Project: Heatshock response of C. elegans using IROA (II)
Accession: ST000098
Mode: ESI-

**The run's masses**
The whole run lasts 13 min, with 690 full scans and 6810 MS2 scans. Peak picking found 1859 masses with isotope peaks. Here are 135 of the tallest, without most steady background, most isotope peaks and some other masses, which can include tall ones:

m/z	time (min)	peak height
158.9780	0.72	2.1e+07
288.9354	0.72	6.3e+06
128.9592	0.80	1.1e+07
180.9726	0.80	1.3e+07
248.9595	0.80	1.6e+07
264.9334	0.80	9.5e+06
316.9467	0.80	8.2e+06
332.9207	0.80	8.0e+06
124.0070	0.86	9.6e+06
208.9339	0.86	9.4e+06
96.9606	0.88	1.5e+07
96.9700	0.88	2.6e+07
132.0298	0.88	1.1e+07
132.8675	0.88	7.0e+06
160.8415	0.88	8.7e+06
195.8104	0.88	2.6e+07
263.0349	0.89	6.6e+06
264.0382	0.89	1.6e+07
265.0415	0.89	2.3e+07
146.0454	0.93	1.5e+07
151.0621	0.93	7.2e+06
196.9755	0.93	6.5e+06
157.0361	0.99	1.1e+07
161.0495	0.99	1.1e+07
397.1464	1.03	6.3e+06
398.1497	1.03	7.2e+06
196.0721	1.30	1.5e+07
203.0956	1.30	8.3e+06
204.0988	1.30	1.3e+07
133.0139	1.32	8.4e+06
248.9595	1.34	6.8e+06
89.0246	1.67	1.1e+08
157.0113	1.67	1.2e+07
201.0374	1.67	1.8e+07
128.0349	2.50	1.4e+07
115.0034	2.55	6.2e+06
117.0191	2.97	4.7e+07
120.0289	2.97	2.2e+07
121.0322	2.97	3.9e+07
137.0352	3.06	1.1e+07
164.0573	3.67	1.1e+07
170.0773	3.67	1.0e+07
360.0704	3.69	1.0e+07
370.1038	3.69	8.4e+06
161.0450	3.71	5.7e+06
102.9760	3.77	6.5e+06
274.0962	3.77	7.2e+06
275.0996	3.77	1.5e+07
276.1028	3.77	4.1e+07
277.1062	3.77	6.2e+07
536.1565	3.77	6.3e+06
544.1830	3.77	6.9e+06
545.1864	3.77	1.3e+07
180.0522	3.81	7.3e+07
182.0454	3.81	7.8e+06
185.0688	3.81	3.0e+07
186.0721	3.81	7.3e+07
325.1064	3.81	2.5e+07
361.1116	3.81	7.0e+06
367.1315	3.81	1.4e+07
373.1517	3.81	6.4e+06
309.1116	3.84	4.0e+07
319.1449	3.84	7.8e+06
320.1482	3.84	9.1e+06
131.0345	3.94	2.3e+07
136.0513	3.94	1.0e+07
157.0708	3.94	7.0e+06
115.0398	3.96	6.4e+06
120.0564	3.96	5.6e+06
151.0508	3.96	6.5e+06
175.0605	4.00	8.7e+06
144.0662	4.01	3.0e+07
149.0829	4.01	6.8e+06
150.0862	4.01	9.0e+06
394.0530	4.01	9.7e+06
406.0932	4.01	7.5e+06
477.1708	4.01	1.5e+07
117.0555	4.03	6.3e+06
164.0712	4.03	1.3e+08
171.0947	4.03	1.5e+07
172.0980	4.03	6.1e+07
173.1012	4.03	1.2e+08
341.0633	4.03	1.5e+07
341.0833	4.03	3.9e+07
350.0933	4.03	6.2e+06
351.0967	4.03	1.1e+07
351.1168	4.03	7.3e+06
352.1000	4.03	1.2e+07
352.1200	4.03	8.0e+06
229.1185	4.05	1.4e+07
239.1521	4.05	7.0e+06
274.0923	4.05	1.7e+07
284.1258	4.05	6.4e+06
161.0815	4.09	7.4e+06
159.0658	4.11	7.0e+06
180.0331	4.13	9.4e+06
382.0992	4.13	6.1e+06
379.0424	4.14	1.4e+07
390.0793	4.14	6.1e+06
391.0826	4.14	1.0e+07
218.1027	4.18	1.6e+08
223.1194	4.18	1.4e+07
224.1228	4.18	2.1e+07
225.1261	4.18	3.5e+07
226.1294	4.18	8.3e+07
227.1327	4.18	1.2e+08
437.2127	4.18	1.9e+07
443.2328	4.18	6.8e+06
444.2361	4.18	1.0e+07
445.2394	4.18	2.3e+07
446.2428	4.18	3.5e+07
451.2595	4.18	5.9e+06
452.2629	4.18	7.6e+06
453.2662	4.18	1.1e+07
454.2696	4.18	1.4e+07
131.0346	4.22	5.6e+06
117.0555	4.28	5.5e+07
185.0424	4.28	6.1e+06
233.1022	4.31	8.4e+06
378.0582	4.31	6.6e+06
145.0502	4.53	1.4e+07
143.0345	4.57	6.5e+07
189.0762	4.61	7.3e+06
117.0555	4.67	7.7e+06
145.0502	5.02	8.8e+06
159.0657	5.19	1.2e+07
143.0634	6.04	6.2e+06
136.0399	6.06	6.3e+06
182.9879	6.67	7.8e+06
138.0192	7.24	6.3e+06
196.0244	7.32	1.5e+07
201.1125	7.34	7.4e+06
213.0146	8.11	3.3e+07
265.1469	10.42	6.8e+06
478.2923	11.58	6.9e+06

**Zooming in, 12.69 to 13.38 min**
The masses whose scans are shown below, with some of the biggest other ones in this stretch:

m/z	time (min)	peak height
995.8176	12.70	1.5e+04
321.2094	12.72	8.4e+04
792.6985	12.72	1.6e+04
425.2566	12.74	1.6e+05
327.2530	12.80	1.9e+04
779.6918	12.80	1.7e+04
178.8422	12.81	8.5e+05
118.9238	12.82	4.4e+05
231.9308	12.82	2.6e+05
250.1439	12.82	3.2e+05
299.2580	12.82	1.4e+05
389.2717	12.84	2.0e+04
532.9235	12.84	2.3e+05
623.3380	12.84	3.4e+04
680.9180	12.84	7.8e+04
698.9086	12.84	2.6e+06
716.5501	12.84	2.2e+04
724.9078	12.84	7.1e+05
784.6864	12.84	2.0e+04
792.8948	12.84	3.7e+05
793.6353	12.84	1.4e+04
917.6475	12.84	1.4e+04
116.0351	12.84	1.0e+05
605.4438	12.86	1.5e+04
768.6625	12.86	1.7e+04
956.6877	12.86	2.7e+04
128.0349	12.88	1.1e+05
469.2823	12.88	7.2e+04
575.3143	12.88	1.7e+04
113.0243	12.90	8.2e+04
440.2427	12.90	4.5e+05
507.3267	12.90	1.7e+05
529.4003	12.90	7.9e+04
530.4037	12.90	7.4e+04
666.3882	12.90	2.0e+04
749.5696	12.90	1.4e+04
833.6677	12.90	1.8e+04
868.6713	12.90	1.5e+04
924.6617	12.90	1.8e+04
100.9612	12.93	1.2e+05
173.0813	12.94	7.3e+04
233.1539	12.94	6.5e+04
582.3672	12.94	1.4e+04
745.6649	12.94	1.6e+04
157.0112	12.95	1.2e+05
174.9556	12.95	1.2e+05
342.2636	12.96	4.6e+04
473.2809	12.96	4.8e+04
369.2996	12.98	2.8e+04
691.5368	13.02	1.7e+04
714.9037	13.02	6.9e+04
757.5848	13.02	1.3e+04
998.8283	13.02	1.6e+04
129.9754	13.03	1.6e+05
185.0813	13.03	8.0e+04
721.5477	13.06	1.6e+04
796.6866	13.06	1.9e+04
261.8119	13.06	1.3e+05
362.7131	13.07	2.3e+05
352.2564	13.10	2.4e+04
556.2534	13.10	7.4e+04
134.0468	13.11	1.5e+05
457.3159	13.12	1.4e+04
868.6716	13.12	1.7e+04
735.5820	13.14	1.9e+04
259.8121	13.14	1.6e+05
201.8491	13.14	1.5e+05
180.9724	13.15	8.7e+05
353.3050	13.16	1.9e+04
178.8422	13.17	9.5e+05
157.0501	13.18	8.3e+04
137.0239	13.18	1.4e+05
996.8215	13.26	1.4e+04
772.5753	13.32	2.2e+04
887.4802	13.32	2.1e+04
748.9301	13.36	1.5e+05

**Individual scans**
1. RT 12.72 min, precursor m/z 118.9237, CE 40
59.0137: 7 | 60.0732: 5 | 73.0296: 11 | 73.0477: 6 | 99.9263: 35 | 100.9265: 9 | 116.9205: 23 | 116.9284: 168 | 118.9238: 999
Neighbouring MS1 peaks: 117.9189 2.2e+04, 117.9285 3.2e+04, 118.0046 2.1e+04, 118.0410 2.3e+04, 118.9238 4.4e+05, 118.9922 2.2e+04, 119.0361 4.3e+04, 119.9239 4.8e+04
Likely inorganic or metal-containing ion.

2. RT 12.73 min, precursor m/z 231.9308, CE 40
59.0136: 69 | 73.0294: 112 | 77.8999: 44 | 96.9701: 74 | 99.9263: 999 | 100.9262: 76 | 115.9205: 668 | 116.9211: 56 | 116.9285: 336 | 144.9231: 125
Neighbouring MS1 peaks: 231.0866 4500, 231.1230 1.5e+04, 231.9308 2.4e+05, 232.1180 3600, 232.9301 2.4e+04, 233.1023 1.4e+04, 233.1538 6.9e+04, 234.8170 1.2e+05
Likely inorganic or metal-containing ion.

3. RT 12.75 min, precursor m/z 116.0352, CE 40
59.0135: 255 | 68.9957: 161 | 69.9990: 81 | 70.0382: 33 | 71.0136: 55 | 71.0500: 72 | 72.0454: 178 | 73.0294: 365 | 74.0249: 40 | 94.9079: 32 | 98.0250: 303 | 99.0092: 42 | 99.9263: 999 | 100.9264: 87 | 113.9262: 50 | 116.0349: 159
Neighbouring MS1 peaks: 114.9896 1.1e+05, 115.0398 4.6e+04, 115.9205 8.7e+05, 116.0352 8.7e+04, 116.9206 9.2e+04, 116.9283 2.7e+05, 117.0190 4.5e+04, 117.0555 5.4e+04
Mass differences fit H2O to 98.0250, HNCO to 73.0294. Likely formula C4H7NO3 ([M-H]-, ion C4H6NO3-). The spectrum may be mixed.

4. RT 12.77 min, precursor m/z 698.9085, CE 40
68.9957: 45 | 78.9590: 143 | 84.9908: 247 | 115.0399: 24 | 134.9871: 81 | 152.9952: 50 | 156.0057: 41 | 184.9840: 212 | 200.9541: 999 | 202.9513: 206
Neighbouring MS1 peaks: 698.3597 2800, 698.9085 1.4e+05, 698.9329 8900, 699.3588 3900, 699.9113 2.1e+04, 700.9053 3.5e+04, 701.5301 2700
Likely inorganic or metal-containing ion.

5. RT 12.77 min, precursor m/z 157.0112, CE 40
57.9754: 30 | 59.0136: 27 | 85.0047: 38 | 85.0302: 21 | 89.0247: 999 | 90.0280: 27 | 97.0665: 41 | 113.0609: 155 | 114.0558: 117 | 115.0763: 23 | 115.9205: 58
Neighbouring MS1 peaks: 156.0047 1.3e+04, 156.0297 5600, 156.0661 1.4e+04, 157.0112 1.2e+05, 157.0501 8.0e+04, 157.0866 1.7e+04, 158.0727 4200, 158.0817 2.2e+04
No confident formula. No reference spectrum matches.

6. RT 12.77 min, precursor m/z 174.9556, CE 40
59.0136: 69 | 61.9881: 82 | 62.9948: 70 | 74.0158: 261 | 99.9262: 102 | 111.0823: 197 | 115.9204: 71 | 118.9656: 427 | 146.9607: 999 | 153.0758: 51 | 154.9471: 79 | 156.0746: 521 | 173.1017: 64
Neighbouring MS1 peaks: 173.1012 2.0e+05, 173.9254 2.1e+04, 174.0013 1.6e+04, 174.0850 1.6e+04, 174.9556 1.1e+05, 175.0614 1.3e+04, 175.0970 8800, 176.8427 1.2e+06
Mass differences fit CO to 146.9607. No confident formula. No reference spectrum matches.

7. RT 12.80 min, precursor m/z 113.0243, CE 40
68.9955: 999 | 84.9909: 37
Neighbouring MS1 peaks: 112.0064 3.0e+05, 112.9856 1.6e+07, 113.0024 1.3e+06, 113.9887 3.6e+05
Tentative composition C5H5O3-. Much of the strong signal is not assigned to this ion. The spectrum may be mixed.

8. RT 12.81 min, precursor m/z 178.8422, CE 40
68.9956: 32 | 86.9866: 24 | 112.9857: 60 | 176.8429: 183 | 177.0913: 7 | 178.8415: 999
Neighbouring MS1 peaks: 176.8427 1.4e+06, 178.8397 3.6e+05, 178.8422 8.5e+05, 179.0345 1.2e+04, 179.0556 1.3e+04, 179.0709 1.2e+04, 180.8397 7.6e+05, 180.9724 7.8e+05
Likely inorganic or metal-containing ion.

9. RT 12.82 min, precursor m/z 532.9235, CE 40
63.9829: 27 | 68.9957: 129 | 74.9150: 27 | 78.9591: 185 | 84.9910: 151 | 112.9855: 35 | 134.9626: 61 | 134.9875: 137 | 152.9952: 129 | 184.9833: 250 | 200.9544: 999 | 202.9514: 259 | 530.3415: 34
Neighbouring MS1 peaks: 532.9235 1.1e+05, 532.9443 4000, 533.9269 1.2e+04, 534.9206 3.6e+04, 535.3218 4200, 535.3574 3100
Likely inorganic or metal-containing ion.

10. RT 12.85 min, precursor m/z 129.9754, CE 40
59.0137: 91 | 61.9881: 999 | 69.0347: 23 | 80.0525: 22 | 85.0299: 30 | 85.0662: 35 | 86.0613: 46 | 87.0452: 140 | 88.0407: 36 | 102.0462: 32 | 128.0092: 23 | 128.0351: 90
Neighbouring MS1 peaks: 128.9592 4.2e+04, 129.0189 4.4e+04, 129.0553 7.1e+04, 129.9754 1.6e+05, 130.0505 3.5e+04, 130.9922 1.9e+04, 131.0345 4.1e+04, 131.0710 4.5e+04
No confident formula. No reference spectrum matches.

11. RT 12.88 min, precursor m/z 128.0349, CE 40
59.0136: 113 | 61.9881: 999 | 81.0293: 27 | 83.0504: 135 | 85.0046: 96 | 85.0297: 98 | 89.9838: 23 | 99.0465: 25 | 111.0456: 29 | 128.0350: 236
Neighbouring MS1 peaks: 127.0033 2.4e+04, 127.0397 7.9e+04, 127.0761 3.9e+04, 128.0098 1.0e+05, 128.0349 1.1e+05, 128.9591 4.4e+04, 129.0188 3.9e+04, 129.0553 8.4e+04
Ion formula C5H6NO3-; adduct and structure open.

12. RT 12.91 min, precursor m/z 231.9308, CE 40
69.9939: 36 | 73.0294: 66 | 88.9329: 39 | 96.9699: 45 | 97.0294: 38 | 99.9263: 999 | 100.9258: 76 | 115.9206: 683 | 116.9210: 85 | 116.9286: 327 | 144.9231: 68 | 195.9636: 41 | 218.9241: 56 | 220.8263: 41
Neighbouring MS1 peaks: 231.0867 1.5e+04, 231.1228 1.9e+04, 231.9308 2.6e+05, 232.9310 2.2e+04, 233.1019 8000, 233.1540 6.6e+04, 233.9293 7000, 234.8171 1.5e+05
Likely inorganic or metal-containing ion.

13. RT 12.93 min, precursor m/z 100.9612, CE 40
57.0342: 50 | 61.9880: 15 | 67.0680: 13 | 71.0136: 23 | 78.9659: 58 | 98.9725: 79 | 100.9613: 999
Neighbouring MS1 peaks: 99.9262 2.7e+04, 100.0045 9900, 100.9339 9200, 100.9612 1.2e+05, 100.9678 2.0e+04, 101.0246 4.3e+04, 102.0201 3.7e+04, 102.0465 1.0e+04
Likely inorganic or metal-containing ion. A better scan would help confirm this.

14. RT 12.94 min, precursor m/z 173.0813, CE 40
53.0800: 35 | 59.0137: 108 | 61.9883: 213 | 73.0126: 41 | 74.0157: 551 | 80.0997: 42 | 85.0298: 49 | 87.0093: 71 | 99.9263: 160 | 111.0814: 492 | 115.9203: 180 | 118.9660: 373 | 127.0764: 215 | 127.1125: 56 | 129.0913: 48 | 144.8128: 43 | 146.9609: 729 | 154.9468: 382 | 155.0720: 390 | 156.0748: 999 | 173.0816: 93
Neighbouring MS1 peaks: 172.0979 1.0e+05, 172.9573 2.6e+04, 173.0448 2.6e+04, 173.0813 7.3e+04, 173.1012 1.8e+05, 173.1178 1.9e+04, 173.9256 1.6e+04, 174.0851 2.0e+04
Mass differences fit H2O to 155.0720. No confident formula. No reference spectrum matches. The spectrum may be mixed.

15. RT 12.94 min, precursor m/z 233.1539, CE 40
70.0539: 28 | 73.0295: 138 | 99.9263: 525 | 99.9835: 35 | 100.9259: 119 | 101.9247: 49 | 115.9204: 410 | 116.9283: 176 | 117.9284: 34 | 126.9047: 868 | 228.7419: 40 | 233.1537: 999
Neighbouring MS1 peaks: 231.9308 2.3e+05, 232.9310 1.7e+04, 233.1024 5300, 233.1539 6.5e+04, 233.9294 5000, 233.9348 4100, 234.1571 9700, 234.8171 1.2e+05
Tentative composition C15H21O2-. Much of the strong signal is not assigned to this ion.

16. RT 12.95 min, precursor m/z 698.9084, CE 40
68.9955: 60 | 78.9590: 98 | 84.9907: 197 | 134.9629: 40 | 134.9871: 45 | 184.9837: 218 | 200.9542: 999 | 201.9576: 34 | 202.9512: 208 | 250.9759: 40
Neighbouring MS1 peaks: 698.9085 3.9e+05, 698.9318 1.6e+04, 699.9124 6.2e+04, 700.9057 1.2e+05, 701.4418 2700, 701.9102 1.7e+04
Likely inorganic or metal-containing ion.

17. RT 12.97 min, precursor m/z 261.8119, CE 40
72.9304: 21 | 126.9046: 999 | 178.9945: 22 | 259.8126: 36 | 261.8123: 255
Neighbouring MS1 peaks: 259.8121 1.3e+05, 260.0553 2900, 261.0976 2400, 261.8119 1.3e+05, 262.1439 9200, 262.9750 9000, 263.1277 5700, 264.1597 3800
Likely inorganic or metal-containing ion.

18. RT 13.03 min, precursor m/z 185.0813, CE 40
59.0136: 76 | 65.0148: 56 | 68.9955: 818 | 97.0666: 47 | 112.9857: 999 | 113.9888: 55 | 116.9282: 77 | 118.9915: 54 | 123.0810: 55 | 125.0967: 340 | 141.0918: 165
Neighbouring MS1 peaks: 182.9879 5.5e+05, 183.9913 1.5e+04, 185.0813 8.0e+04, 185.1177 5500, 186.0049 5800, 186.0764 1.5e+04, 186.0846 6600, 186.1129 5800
Mass differences fit CO2 to 141.0918. No confident formula. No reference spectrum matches.

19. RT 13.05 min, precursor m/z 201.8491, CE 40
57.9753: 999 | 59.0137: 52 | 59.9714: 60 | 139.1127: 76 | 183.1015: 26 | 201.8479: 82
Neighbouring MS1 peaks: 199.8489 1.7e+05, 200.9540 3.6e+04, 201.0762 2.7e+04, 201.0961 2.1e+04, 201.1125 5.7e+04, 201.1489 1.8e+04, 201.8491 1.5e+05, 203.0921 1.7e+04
Likely inorganic or metal-containing ion.

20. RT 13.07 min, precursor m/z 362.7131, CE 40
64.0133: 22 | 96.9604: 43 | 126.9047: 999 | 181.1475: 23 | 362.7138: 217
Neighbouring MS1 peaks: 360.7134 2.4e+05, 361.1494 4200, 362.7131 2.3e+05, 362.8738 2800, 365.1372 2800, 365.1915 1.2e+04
Likely inorganic or metal-containing ion.

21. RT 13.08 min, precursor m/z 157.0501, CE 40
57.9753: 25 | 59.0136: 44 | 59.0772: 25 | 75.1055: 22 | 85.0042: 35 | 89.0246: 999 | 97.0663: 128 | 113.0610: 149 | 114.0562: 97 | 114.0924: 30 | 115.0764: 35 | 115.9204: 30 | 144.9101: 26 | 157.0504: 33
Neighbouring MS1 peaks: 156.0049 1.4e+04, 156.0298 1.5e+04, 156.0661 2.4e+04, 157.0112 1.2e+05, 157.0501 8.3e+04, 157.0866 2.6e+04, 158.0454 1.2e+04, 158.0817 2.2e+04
Ion formula C7H9O4-; adduct and structure open.

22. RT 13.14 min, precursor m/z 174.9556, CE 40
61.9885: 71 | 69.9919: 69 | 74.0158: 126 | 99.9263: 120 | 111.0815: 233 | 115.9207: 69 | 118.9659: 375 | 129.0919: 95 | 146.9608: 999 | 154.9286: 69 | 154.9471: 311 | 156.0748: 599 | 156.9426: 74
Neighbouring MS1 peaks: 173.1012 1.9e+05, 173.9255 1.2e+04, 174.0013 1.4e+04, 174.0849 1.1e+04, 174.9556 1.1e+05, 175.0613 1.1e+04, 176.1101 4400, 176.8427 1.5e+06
Mass differences fit CO to 146.9608. No confident formula. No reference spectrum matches.

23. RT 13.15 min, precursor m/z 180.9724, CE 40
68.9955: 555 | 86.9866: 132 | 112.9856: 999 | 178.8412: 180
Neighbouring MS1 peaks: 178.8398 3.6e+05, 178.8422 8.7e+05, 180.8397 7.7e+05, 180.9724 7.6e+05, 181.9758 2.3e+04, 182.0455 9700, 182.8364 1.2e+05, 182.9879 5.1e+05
Likely inorganic or metal-containing ion. The spectrum may be mixed.

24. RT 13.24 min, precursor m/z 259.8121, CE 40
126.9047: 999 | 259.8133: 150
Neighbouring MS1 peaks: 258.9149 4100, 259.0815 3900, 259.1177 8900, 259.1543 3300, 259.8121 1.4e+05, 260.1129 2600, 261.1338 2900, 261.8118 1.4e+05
Likely inorganic or metal-containing ion.

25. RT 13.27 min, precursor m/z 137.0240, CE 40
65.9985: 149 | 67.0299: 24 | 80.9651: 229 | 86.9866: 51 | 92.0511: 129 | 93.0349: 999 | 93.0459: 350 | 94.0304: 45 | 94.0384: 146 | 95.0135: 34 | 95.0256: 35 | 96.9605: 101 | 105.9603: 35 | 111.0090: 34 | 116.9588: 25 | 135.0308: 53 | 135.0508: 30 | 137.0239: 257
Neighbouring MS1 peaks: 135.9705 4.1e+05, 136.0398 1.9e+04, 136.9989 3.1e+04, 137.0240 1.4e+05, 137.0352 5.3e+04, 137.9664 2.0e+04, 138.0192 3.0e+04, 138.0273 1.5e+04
Mass differences fit CO2 to 93.0349. Likely formula C7H6O3 ([M-H]-, ion C7H5O3-).

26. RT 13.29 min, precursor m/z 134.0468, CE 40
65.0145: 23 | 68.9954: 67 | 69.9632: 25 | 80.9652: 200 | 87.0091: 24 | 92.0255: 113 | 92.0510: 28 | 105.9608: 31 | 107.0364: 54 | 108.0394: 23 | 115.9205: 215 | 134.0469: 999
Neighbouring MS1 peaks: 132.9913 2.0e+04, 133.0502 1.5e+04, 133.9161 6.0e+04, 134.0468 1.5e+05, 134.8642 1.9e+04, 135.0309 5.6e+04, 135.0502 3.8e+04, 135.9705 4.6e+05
Mass differences fit HCN to 107.0364. No confident formula. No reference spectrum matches.

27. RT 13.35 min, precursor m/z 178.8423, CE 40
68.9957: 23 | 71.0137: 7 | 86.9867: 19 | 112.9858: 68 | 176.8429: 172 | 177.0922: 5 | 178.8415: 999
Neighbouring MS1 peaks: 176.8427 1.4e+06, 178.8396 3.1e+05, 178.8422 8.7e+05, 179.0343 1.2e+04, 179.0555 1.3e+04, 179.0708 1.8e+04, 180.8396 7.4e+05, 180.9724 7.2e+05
Likely inorganic or metal-containing ion.

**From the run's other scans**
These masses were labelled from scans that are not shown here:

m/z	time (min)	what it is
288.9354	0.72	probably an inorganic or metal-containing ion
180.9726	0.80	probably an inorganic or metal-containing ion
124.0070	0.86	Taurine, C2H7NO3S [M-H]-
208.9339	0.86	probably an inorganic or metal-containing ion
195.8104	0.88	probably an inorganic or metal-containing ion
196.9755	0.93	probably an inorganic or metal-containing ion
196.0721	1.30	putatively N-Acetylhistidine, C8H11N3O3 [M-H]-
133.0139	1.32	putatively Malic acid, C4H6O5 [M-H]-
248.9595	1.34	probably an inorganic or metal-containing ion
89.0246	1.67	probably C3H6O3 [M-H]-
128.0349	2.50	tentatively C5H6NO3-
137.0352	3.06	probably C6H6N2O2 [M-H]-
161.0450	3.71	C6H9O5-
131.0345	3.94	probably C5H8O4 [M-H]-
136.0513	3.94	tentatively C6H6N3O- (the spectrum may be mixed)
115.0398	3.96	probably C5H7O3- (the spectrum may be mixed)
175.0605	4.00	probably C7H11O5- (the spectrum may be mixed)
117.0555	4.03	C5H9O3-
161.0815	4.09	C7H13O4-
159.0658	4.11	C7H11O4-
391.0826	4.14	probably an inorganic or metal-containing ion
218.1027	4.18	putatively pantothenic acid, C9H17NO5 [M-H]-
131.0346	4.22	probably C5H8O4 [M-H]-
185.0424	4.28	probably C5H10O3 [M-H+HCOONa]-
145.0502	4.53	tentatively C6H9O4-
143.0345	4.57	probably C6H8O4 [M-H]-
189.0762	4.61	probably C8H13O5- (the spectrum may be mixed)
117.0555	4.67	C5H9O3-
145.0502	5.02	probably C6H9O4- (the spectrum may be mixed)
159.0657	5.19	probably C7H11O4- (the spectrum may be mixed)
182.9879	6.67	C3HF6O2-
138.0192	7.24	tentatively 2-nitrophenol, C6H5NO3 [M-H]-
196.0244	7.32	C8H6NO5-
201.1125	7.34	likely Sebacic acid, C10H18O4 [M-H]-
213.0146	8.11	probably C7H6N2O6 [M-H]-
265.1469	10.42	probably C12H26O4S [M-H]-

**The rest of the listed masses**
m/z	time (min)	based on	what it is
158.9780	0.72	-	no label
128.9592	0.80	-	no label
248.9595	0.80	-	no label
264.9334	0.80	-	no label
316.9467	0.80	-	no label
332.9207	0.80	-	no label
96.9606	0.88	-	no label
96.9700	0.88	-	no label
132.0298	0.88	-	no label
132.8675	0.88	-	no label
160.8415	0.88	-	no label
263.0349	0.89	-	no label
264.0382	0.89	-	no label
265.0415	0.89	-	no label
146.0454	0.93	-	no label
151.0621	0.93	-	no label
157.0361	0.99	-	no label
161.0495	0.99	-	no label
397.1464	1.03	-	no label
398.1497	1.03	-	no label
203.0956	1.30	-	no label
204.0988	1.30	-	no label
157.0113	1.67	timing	probably [M-H+HCOONa]- of the molecule that gives 89.0246 (C3H6O3)
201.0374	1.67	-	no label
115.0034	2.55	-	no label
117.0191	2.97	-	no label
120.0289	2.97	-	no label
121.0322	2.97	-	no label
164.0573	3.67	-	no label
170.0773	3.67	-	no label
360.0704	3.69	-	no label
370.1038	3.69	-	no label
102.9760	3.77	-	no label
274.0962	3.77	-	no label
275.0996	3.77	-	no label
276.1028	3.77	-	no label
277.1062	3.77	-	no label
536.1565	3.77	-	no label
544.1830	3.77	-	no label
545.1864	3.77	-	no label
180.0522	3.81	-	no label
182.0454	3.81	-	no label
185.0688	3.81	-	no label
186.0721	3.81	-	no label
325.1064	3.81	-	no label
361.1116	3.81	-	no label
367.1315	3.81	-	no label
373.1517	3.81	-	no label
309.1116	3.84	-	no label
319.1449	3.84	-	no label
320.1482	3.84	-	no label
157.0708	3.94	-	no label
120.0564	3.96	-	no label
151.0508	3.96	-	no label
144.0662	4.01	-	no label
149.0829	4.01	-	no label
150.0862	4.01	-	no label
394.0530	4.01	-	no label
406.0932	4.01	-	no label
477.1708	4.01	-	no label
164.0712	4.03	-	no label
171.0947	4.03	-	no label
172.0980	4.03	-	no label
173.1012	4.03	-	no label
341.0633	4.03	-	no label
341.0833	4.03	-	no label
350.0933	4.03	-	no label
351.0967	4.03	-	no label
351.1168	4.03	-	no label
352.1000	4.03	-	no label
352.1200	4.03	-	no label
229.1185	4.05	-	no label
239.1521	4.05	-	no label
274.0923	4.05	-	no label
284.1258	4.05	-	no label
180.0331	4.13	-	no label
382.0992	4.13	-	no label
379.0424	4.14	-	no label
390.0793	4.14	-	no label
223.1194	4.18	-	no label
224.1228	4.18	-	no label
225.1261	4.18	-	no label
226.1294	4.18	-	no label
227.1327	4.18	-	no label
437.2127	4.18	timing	probably [2M-H]- of the molecule that gives 218.1027 (putatively pantothenic acid)
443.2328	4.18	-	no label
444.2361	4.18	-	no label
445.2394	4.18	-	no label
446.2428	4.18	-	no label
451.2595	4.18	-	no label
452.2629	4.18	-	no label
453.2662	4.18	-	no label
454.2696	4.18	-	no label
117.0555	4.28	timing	probably [M-H]- of the molecule that gives 185.0424 (C5H10O3)
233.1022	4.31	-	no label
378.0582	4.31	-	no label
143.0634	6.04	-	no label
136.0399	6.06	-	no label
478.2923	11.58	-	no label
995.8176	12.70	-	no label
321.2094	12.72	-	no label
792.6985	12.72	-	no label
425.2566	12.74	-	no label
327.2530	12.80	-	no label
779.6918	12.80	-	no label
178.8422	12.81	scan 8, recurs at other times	probably an inorganic or metal-containing ion (perhaps background, or a peak's tail)
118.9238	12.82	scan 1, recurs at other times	probably an inorganic or metal-containing ion (perhaps background, or a peak's tail)
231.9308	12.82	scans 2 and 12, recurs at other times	probably an inorganic or metal-containing ion (perhaps background, or a peak's tail)
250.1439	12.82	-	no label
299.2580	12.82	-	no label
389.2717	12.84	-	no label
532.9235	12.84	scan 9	probably an inorganic or metal-containing ion
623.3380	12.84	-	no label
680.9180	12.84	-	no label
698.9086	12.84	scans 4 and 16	probably an inorganic or metal-containing ion
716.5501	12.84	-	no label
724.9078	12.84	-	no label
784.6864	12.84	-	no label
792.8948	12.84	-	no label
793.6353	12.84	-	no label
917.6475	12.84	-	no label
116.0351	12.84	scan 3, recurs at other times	probably C4H7NO3 [M-H]- (the spectrum may be mixed) (perhaps background, or a peak's tail)
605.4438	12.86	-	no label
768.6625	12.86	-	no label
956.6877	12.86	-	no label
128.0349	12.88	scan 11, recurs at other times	C5H6NO3- (perhaps background, or a peak's tail)
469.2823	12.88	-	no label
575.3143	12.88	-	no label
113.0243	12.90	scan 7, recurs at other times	tentatively C5H5O3- (the spectrum may be mixed) (perhaps background, or a peak's tail)
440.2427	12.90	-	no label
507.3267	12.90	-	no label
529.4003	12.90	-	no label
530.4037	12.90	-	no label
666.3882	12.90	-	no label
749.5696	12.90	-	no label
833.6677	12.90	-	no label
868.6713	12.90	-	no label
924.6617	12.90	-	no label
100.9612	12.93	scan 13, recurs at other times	probably an inorganic or metal-containing ion (perhaps background, or a peak's tail)
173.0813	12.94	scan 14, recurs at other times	no label (perhaps background, or a peak's tail)
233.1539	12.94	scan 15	tentatively C15H21O2- (the spectrum may be mixed)
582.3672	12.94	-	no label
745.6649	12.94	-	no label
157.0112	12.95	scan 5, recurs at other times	no label (perhaps background, or a peak's tail)
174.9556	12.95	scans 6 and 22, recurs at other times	no label (perhaps background, or a peak's tail)
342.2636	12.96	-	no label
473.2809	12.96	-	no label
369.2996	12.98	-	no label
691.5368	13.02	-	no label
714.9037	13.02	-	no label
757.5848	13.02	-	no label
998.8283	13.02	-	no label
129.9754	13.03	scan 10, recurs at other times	no label (perhaps background, or a peak's tail)
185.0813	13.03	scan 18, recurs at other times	no label (perhaps background, or a peak's tail)
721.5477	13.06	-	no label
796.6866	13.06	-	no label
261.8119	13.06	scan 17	probably an inorganic or metal-containing ion
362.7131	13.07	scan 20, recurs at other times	probably an inorganic or metal-containing ion (perhaps background, or a peak's tail)
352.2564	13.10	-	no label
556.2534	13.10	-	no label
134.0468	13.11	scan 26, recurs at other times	no label (perhaps background, or a peak's tail)
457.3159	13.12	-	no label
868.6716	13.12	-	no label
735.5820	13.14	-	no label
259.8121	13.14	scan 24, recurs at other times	probably an inorganic or metal-containing ion (perhaps background, or a peak's tail)
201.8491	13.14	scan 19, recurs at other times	probably an inorganic or metal-containing ion (perhaps background, or a peak's tail)
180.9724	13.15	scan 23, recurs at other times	probably an inorganic or metal-containing ion (perhaps background, or a peak's tail)
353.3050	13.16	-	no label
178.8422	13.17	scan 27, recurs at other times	probably an inorganic or metal-containing ion (perhaps background, or a peak's tail)
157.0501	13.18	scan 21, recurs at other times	C7H9O4- (perhaps background, or a peak's tail)
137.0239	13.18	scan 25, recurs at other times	probably C7H6O3 [M-H]- (perhaps background, or a peak's tail)
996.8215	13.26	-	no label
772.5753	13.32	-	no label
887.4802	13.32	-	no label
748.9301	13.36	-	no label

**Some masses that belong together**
- At 1.67 min, 2 masses probably come from one molecule, C3H6O3: 89.0246 [M-H]- and 157.0113 [M-H+HCOONa]-.
- At 4.18 min, 2 masses probably come from one molecule, putatively pantothenic acid (C9H17NO5): 218.1027 [M-H]- and 437.2127 [2M-H]-.
- At 4.28 min, 2 masses probably come from one molecule, C5H10O3: 185.0424 [M-H+HCOONa]- and 117.0555 [M-H]-.